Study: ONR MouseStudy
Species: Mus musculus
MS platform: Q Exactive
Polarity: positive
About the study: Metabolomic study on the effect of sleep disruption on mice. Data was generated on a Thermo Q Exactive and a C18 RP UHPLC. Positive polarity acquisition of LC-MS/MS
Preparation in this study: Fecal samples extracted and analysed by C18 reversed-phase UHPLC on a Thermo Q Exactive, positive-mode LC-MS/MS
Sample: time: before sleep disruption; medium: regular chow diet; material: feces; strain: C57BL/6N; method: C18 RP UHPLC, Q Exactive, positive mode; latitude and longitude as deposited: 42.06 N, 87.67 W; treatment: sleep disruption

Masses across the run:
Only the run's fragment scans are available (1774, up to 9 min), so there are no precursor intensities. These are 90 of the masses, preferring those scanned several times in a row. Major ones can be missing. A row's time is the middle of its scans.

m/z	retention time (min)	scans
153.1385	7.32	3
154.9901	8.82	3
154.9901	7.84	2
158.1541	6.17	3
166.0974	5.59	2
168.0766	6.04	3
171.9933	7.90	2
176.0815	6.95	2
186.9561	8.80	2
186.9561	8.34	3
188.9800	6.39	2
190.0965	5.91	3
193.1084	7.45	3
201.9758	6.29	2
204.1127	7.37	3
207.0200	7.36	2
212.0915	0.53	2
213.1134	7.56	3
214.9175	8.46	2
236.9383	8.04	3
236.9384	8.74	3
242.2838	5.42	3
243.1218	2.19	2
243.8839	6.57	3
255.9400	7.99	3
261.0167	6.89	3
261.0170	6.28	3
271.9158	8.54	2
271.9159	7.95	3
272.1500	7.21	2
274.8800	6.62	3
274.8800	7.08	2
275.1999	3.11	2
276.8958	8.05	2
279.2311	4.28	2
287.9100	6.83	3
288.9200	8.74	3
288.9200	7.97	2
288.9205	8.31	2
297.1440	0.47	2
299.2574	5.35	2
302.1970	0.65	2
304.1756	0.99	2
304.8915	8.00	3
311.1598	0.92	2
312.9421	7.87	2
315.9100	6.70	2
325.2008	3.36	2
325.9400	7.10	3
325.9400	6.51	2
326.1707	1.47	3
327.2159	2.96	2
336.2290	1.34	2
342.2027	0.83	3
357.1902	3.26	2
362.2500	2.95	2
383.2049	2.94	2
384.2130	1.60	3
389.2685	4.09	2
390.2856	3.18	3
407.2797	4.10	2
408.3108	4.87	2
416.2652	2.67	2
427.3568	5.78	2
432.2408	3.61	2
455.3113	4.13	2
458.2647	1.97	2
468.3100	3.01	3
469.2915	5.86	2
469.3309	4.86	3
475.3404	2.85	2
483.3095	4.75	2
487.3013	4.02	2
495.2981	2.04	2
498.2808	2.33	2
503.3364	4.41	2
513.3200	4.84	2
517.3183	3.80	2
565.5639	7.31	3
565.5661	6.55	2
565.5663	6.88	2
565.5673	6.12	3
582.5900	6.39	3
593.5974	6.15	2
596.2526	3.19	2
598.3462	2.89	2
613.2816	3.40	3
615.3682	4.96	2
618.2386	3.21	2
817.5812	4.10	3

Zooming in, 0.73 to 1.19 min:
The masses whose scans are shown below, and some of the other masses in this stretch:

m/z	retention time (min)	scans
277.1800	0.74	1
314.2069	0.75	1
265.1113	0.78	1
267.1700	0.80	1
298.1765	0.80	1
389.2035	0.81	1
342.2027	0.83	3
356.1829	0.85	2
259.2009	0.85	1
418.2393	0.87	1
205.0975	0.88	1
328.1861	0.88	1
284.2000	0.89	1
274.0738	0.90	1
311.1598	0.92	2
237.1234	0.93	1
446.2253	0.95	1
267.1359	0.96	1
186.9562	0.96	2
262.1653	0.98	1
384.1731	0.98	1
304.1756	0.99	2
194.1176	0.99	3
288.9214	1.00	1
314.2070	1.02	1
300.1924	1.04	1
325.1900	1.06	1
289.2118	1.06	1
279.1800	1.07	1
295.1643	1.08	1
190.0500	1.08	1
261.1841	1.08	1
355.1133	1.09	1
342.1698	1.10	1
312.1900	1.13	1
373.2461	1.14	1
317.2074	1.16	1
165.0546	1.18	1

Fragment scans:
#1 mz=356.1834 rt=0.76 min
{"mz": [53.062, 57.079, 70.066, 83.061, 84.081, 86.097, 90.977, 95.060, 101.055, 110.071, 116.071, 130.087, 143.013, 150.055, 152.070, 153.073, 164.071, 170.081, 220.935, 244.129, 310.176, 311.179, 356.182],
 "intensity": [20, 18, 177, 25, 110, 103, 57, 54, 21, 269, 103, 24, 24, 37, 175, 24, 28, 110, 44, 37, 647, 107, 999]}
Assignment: Ion formula C16H26N3O6+; adduct and structure open. Estimated probability 0.90.
Peaks:
- 70.066: C4H8N+
- 84.081: C5H10N+
- 86.097: C5H12N+
- 95.060: C5H7N2+
- 110.071: C5H8N3+
- 116.071: C5H10NO2+
- 150.055: C8H8NO2+
- 152.070: C8H10NO2+
- 164.071: C9H10NO2+ (C7H16N2O4 lost)
- 170.081: C8H12NO3+ (C8H14N2O3 lost)
- 244.129: C10H18N3O4+ (C6H8O2 lost)
- 310.176: C15H24N3O4+ (CH2O2 lost)
- 356.182: C16H26N3O6+ (precursor)

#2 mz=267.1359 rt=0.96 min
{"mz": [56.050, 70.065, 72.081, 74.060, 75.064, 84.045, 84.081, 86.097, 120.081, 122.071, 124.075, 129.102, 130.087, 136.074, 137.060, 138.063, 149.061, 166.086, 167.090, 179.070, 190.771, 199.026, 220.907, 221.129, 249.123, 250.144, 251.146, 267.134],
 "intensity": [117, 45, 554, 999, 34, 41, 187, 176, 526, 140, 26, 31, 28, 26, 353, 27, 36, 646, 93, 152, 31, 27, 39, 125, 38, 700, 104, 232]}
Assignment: [M+H]+ of C13H18N2O4; probably H-Thr-Phe-OH, CC(O)C(N)C(=O)NC(Cc1ccccc1)C(=O)O or a near isomer. Estimated probability 0.80. Class: Carboxylic acids and derivatives.
Peaks:
- 56.050: C3H6N+
- 70.065: C4H8N+ (C9H11NO4 lost)
- 72.081: C4H10N+ (C9H9NO4 lost)
- 74.060: C3H8NO+ (C10H11NO3 lost)
- 84.045: C4H6NO+ (C9H13NO3 lost)
- 84.081: C5H10N+ (C8H9NO4 lost)
- 86.097: C5H12N+ (C8H7NO4 lost)
- 120.081: C8H10N+ (C5H9NO4 lost)
- 137.060: C8H9O2+ (C5H10N2O2 lost)
- 166.086: C9H12NO2+ (C4H7NO2 lost)
- 179.070: C10H11O3+ (C3H8N2O lost)
- 221.129: C12H17N2O2+ (CH2O2 lost)
- 267.134: C13H19N2O4+ (precursor)

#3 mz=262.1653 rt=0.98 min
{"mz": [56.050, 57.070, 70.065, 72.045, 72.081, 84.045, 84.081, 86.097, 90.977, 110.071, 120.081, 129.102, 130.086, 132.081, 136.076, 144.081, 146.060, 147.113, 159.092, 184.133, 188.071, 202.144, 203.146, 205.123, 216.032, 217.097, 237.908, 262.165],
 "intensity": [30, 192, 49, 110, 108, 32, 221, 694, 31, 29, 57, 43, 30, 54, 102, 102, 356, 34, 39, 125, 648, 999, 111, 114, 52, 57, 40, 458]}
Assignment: Ion formula C12H24NO5+; adduct and structure open. A better scan would help confirm this. Estimated probability 0.92.
Peaks:
- 57.070: C4H9+
- 70.065: C4H8N+ (C8H16O5 lost)
- 72.045: C3H6NO+ (C9H18O4 lost)
- 72.081: C4H10N+ (C8H14O5 lost)
- 84.081: C5H10N+ (C7H14O5 lost)
- 86.097: C5H12N+ (C7H12O5 lost)
- 120.081: C8H10N+
- 132.081: C9H10N+
- 136.076: C8H10NO+
- 144.081: C10H10N+
- 146.060: C9H8NO+
- 184.133: C10H18NO2+ (C2H6O3 lost)
- 202.144: C10H20NO3+ (C2H4O2 lost)
- 262.165: C12H24NO5+ (precursor)

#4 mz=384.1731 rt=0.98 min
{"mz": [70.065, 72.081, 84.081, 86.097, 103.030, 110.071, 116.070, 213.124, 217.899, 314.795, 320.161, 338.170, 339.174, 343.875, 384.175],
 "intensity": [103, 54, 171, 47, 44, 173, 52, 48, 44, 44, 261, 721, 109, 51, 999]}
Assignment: Tentative composition C15H27N3NaO7+. The call may need more than this one scan. Estimated probability 0.65.
Peaks:
- 70.065: C4H8N+
- 72.081: C4H10N+
- 84.081: C5H10N+
- 86.097: C5H12N+
- 110.071: C5H8N3+
- 116.070: C5H10NO2+
- 338.170: C14H25N3NaO5+ (CH2O2 lost)
- 384.175: C15H27N3NaO7+ (precursor)

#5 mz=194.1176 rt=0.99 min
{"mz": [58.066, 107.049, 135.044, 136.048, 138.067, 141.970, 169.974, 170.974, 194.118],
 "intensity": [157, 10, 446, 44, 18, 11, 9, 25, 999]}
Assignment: Ion C11H16NO2+, likely [M]+ of C11H16NO2; structure open. Estimated probability 0.86.
Structure candidates for C11H16NO2 [M]+, most likely first:
- (4-carboxyphenyl)methyl-trimethylazanium, C[N+](C)(C)Cc1ccc(C(=O)O)cc1, p=0.56
- (3-carboxyphenyl)methyl-trimethylazanium, C[N+](C)(C)Cc1cccc(C(=O)O)c1, p=0.06
- something else, p=0.38
Peaks:
- 58.066: C3H8N+ (C8H8O2 lost)
- 135.044: C8H7O2+ (C3H9N lost)
- 194.118: C11H16NO2+ (precursor)

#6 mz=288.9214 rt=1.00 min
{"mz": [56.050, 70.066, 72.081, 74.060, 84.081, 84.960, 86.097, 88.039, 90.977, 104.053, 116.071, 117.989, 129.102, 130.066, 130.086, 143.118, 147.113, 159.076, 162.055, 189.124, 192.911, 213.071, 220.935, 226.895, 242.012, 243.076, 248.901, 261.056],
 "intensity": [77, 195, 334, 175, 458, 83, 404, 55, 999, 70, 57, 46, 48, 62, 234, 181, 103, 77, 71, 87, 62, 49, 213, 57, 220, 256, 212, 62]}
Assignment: Small ions: 88.039 C3H6NO2+, 86.097 C5H12N+, 84.081 C5H10N+, 74.060 C3H8NO+, 72.081 C4H10N+, 70.066 C4H8N+, 56.050 C3H6N+. Possible markers: 86.097 (leucine or isoleucine immonium), 84.081 (lysine or pipecolate immonium), 70.066 (proline immonium).

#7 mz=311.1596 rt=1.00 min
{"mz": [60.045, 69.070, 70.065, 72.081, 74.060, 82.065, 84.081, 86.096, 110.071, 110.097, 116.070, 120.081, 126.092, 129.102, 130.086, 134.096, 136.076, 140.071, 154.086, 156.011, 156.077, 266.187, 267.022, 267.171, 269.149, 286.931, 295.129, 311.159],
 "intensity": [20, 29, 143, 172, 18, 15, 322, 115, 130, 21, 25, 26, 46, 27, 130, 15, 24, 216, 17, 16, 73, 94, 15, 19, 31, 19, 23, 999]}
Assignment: Tentative composition C15H23N2O5+. Estimated probability 0.72.
Peaks:
- 60.045: C2H6NO+
- 69.070: C5H9+
- 70.065: C4H8N+
- 72.081: C4H10N+
- 74.060: C3H8NO+
- 82.065: C5H8N+
- 84.081: C5H10N+
- 86.096: C5H12N+
- 110.097: C7H12N+
- 116.070: C5H10NO2+ (C10H13NO3 lost)
- 120.081: C8H10N+ (C7H13NO5 lost)
- 126.092: C7H12NO+ (C8H11NO4 lost)
- 129.102: C6H13N2O+ (C9H10O4 lost)
- 130.086: C6H12NO2+ (C9H11NO3 lost)
- 134.096: C9H12N+ (C6H11NO5 lost)
- 136.076: C8H10NO+ (C7H13NO4 lost)
- 140.071: C7H10NO2+ (C8H13NO3 lost)
- 154.086: C8H12NO2+ (C7H11NO3 lost)
- 267.171: C14H23N2O3+ (CO2 lost)
- 269.149: C13H21N2O4+ (C2H2O lost)
- 295.129: C14H19N2O5+ (CH4 lost)
- 311.159: C15H23N2O5+ (precursor)

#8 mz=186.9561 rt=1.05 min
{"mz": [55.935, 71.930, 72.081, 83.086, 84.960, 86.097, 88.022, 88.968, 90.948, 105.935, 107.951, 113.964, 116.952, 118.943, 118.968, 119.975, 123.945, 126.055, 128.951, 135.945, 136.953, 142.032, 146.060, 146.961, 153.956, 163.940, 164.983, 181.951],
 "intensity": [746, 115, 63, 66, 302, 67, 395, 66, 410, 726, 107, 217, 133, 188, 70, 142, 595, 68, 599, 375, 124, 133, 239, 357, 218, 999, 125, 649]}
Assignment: Reads as inorganic or metal-containing ion. Estimated probability 0.80.

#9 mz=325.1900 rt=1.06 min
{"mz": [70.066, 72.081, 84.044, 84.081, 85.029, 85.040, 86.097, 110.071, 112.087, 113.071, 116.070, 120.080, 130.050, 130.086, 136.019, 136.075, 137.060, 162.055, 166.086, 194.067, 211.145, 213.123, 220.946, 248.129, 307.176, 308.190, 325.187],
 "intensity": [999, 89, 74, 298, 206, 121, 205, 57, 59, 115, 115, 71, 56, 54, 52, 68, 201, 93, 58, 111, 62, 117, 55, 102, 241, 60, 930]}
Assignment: Tentative composition C15H25N4O4+. Estimated probability 0.75.
Peaks:
- 70.066: C4H8N+
- 72.081: C4H10N+
- 84.044: C4H6NO+
- 84.081: C5H10N+
- 85.029: C4H5O2+
- 85.040: C3H5N2O+
- 86.097: C5H12N+
- 110.071: C5H8N3+
- 112.087: C5H10N3+
- 113.071: C5H9N2O+
- 116.070: C5H10NO2+
- 120.080: C8H10N+
- 130.050: C5H8NO3+ (C10H17N3O lost)
- 130.086: C6H12NO2+ (C9H13N3O2 lost)
- 136.075: C8H10NO+ (C7H15N3O3 lost)
- 137.060: C8H9O2+ (C7H16N4O2 lost)
- 162.055: C9H8NO2+ (C6H17N3O2 lost)
- 166.086: C9H12NO2+ (C6H13N3O2 lost)
- 211.145: C11H19N2O2+ (C4H6N2O2 lost)
- 213.123: C10H17N2O3+ (C5H8N2O lost)
- 248.129: C14H18NO3+ (CH7N3O lost)
- 307.176: C15H23N4O3+ (H2O lost)
- 325.187: C15H25N4O4+ (precursor)

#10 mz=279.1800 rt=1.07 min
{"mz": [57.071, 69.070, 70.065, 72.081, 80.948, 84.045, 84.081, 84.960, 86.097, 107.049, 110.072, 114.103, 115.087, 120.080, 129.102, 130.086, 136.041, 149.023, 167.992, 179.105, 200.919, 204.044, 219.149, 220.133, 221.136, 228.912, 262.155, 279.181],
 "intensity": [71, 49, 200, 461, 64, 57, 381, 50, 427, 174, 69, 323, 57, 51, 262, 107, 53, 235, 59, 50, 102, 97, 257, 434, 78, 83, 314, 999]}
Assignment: Ion formula C14H23N4O2+; adduct and structure open. Estimated probability 0.99.
Peaks:
- 57.071: C4H9+
- 69.070: C5H9+
- 70.065: C4H8N+
- 72.081: C4H10N+
- 84.045: C4H6NO+ (C10H17N3O lost)
- 84.081: C5H10N+ (C9H13N3O2 lost)
- 86.097: C5H12N+ (C9H11N3O2 lost)
- 107.049: C7H7O+ (C7H16N4O lost)
- 110.072: C5H8N3+ (C9H15NO2 lost)
- 114.103: C5H12N3+ (C9H11NO2 lost)
- 115.087: C5H11N2O+ (C9H12N2O lost)
- 120.080: C8H10N+ (C6H13N3O2 lost)
- 129.102: C6H13N2O+ (C8H10N2O lost)
- 130.086: C6H12NO2+ (C8H11N3 lost)
- 219.149: C13H19N2O+ (CH4N2O lost)
- 220.133: C13H18NO2+ (CH5N3 lost)
- 262.155: C14H20N3O2+ (NH3 lost)
- 279.181: C14H23N4O2+ (precursor)

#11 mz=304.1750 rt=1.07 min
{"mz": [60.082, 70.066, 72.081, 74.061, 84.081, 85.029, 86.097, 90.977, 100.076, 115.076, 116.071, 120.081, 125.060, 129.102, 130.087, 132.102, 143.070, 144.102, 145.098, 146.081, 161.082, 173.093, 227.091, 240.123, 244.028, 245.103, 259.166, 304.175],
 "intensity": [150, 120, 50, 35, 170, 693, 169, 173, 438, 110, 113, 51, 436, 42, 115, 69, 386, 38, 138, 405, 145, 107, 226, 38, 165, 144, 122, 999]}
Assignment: [M+H]+ of CAR 7:1;O2, C14H25NO6 (rule-based lipid annotation). Only the carbons, unsaturation and extra oxygens of the chain are known.
Peaks:
- 60.082: C3H10N+
- 70.066: C4H8N+
- 72.081: C4H10N+
- 74.061: C3H8NO+
- 84.081: C5H10N+
- 85.029: C4H5O2+
- 86.097: C5H12N+
- 100.076: C5H10NO+
- 115.076: C6H11O2+ (C8H15NO4 lost)
- 116.071: C5H10NO2+ (C9H16O4 lost)
- 120.081: C8H10N+
- 125.060: C7H9O2+ (C7H17NO4 lost)
- 130.087: C6H12NO2+ (C8H14O4 lost)
- 132.102: C6H14NO2+ (C8H12O4 lost)
- 143.070: C7H11O3+ (C7H15NO3 lost)
- 144.102: C7H14NO2+ (C7H12O4 lost)
- 146.081: C6H12NO3+ (C8H14O3 lost)
- 161.082: C7H13O4+ (C7H13NO2 lost)
- 227.091: C11H15O5+
- 240.123: C12H18NO4+
- 245.103: C11H17O6+ (C3H9N lost)
- 304.175: C14H26NO6+ (precursor)

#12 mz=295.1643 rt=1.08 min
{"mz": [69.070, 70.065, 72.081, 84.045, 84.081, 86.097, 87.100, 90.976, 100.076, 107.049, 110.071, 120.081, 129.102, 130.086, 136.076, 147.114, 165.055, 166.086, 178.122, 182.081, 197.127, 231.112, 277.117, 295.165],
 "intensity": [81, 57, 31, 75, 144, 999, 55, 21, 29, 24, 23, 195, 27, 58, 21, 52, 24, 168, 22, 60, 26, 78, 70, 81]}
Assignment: [M+H]+ of C15H22N2O4; a weak lead is H-Leu-Tyr-OH, CC(C)CC(N)C(=O)NC(Cc1ccc(O)cc1)C(=O)O or something close to it. Estimated probability 0.54. Class: Carboxylic acids and derivatives.
Peaks:
- 69.070: C5H9+
- 70.065: C4H8N+
- 84.045: C4H6NO+
- 84.081: C5H10N+
- 86.097: C5H12N+
- 120.081: C8H10N+ (C7H13NO4 lost)
- 130.086: C6H12NO2+ (C9H11NO2 lost)
- 147.114: C6H15N2O2+ (C9H8O2 lost)
- 166.086: C9H12NO2+ (C6H11NO2 lost)
- 182.081: C9H12NO3+ (C6H11NO lost)
- 231.112: C13H15N2O2+
- 295.165: C15H23N2O4+ (precursor)

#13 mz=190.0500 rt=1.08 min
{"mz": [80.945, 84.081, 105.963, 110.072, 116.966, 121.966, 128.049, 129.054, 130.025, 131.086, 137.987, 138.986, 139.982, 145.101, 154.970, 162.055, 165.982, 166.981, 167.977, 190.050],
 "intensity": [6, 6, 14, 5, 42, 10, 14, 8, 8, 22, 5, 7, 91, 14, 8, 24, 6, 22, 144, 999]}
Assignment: Tentative composition C10H8NO3+.

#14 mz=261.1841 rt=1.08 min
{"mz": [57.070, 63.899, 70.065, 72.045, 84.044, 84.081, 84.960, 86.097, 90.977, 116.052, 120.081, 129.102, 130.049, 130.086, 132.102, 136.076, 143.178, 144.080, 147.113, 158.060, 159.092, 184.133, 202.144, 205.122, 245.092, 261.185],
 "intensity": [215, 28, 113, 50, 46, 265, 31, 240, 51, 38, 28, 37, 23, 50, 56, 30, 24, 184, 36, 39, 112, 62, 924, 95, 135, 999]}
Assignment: Mass differences fit C4H8 to 205.122. Small ions: 86.097 C5H12N+, 84.081 C5H10N+, 70.065 C4H8N+, 57.070 C4H9+. Possible markers: 86.097 (leucine or isoleucine immonium), 84.081 (lysine or pipecolate immonium).

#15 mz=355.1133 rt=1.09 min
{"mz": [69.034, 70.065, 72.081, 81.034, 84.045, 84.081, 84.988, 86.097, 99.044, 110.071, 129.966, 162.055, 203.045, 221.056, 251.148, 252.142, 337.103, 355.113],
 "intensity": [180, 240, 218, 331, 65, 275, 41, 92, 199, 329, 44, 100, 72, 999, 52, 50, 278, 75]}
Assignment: Mass differences fit H2O to 337.103. Small ions: 86.097 C5H12N+, 84.081 C5H10N+, 84.045 C4H6NO+, 72.081 C4H10N+, 70.065 C4H8N+. Possible markers: 84.081 (lysine or pipecolate immonium), 70.065 (proline immonium).

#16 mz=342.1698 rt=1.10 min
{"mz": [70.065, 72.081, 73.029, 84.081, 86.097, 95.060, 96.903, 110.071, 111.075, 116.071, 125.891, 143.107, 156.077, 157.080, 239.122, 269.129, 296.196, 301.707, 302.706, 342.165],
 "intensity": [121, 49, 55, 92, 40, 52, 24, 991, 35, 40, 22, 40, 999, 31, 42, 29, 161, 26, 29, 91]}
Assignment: Precursor ion composition C20H24NO4+; no structure assigned.
Peaks:
- 70.065: C4H8N+
- 72.081: C4H10N+
- 73.029: C3H5O2+
- 84.081: C5H10N+
- 116.071: C5H10NO2+

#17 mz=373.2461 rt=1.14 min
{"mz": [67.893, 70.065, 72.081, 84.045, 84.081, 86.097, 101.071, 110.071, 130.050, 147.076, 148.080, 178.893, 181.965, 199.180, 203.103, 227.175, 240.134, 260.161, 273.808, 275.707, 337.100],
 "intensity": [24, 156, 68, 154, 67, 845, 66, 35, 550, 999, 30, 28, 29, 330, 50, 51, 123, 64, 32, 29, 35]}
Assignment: [M+H]+ of C17H32N4O5; a weak lead is Ile-Ile-Gln, CCC(C)C(N)C(=O)NC(C(=O)NC(CCC(N)=O)C(=O)O)C(C)CC or something close to it. A better scan would help confirm this. Estimated probability 0.51.
Structure candidates for C17H32N4O5 [M+H]+, most likely first:
- Ile-Ile-Gln, CCC(C)C(N)C(=O)NC(C(=O)NC(CCC(N)=O)C(=O)O)C(C)CC, p=0.10
- Ile-Leu-Gln, CCC(C)C(N)C(=O)NC(CC(C)C)C(=O)NC(CCC(N)=O)C(=O)O, p=0.03
- Leu-Leu-Gln, CC(C)CC(N)C(=O)NC(CC(C)C)C(=O)NC(CCC(N)=O)C(=O)O, p=0.03
- something else, p=0.84
Peaks:
- 70.065: C4H8N+
- 72.081: C4H10N+
- 84.045: C4H6NO+
- 84.081: C5H10N+
- 86.097: C5H12N+
- 101.071: C4H9N2O+
- 130.050: C5H8NO3+
- 147.076: C5H11N2O3+
- 199.180: C11H23N2O+ (C6H10N2O4 lost)
- 203.103: C8H15N2O4+ (C9H18N2O lost)
- 227.175: C12H23N2O2+ (C5H10N2O3 lost)
- 240.134: C11H18N3O3+ (C6H15NO2 lost)
- 260.161: C11H22N3O4+ (C6H11NO lost)

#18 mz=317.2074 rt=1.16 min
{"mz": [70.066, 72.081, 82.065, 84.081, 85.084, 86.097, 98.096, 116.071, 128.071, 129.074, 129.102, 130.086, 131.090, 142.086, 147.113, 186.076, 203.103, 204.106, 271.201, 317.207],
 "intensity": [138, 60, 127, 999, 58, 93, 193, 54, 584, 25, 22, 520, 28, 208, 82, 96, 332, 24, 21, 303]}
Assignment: Ion C15H29N2O5+, likely [M+H]+ of C15H28N2O5; structure open. Estimated probability 0.87. Class: Carboxylic acids and derivatives.
Peaks:
- 70.066: C4H8N+
- 72.081: C4H10N+
- 82.065: C5H8N+
- 84.081: C5H10N+
- 86.097: C5H12N+
- 98.096: C6H12N+
- 116.071: C5H10NO2+
- 128.071: C6H10NO2+ (C9H19NO3 lost)
- 130.086: C6H12NO2+ (C9H17NO3 lost)
- 142.086: C7H12NO2+ (C8H17NO3 lost)
- 147.113: C6H15N2O2+ (C9H14O3 lost)
- 186.076: C8H12NO4+ (C7H17NO lost)
- 203.103: C8H15N2O4+ (C7H14O lost)
- 317.207: C15H29N2O5+ (precursor)

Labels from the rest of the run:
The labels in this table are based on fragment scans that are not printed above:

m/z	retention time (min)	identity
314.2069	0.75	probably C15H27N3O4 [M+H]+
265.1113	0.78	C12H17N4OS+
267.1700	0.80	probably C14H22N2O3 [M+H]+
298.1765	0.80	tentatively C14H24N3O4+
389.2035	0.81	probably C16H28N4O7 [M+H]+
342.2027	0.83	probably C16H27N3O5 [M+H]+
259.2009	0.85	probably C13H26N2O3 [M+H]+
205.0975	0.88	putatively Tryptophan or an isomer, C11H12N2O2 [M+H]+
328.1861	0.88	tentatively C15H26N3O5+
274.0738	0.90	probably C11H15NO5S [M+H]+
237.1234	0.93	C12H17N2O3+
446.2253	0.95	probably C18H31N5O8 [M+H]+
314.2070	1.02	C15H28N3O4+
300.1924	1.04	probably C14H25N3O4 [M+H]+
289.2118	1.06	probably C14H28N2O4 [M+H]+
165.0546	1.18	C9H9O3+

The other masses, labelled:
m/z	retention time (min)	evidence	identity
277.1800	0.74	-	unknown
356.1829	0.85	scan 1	C16H26N3O6+
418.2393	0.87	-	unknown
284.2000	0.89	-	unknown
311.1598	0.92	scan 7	tentatively C15H23N2O5+
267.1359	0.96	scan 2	likely H-Thr-Phe-OH or an isomer, C13H18N2O4 [M+H]+
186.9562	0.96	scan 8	probably an inorganic or metal-containing ion
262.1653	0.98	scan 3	probably C12H24NO5+
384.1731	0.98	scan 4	tentatively C15H27N3NaO7+
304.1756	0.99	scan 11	CAR 7:1;O2, C14H25NO6 [M+H]+
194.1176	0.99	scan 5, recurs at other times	probably C11H16NO2 [M]+ (perhaps background, or a peak's tail)
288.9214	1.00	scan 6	unknown
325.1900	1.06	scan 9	tentatively C15H25N4O4+
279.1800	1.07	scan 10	C14H23N4O2+
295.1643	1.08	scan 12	tentatively H-Leu-Tyr-OH or an isomer, C15H22N2O4 [M+H]+
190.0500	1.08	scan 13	tentatively C10H8NO3+
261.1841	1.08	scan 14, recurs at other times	unknown (perhaps background, or a peak's tail)
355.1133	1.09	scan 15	unknown
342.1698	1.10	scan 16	C20H24NO4+
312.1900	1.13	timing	probably [M+NH4]+ of the molecule that gives 295.1643 (tentatively H-Leu-Tyr-OH or an isomer)
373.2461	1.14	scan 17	tentatively Ile-Ile-Gln or an isomer, C17H32N4O5 [M+H]+
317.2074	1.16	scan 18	probably C15H28N2O5 [M+H]+

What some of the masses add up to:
- At 1.08 min, 2 masses probably come from one molecule, tentatively H-Leu-Tyr-OH or an isomer (C15H22N2O4): 295.1643 [M+H]+ and 312.1900 [M+NH4]+.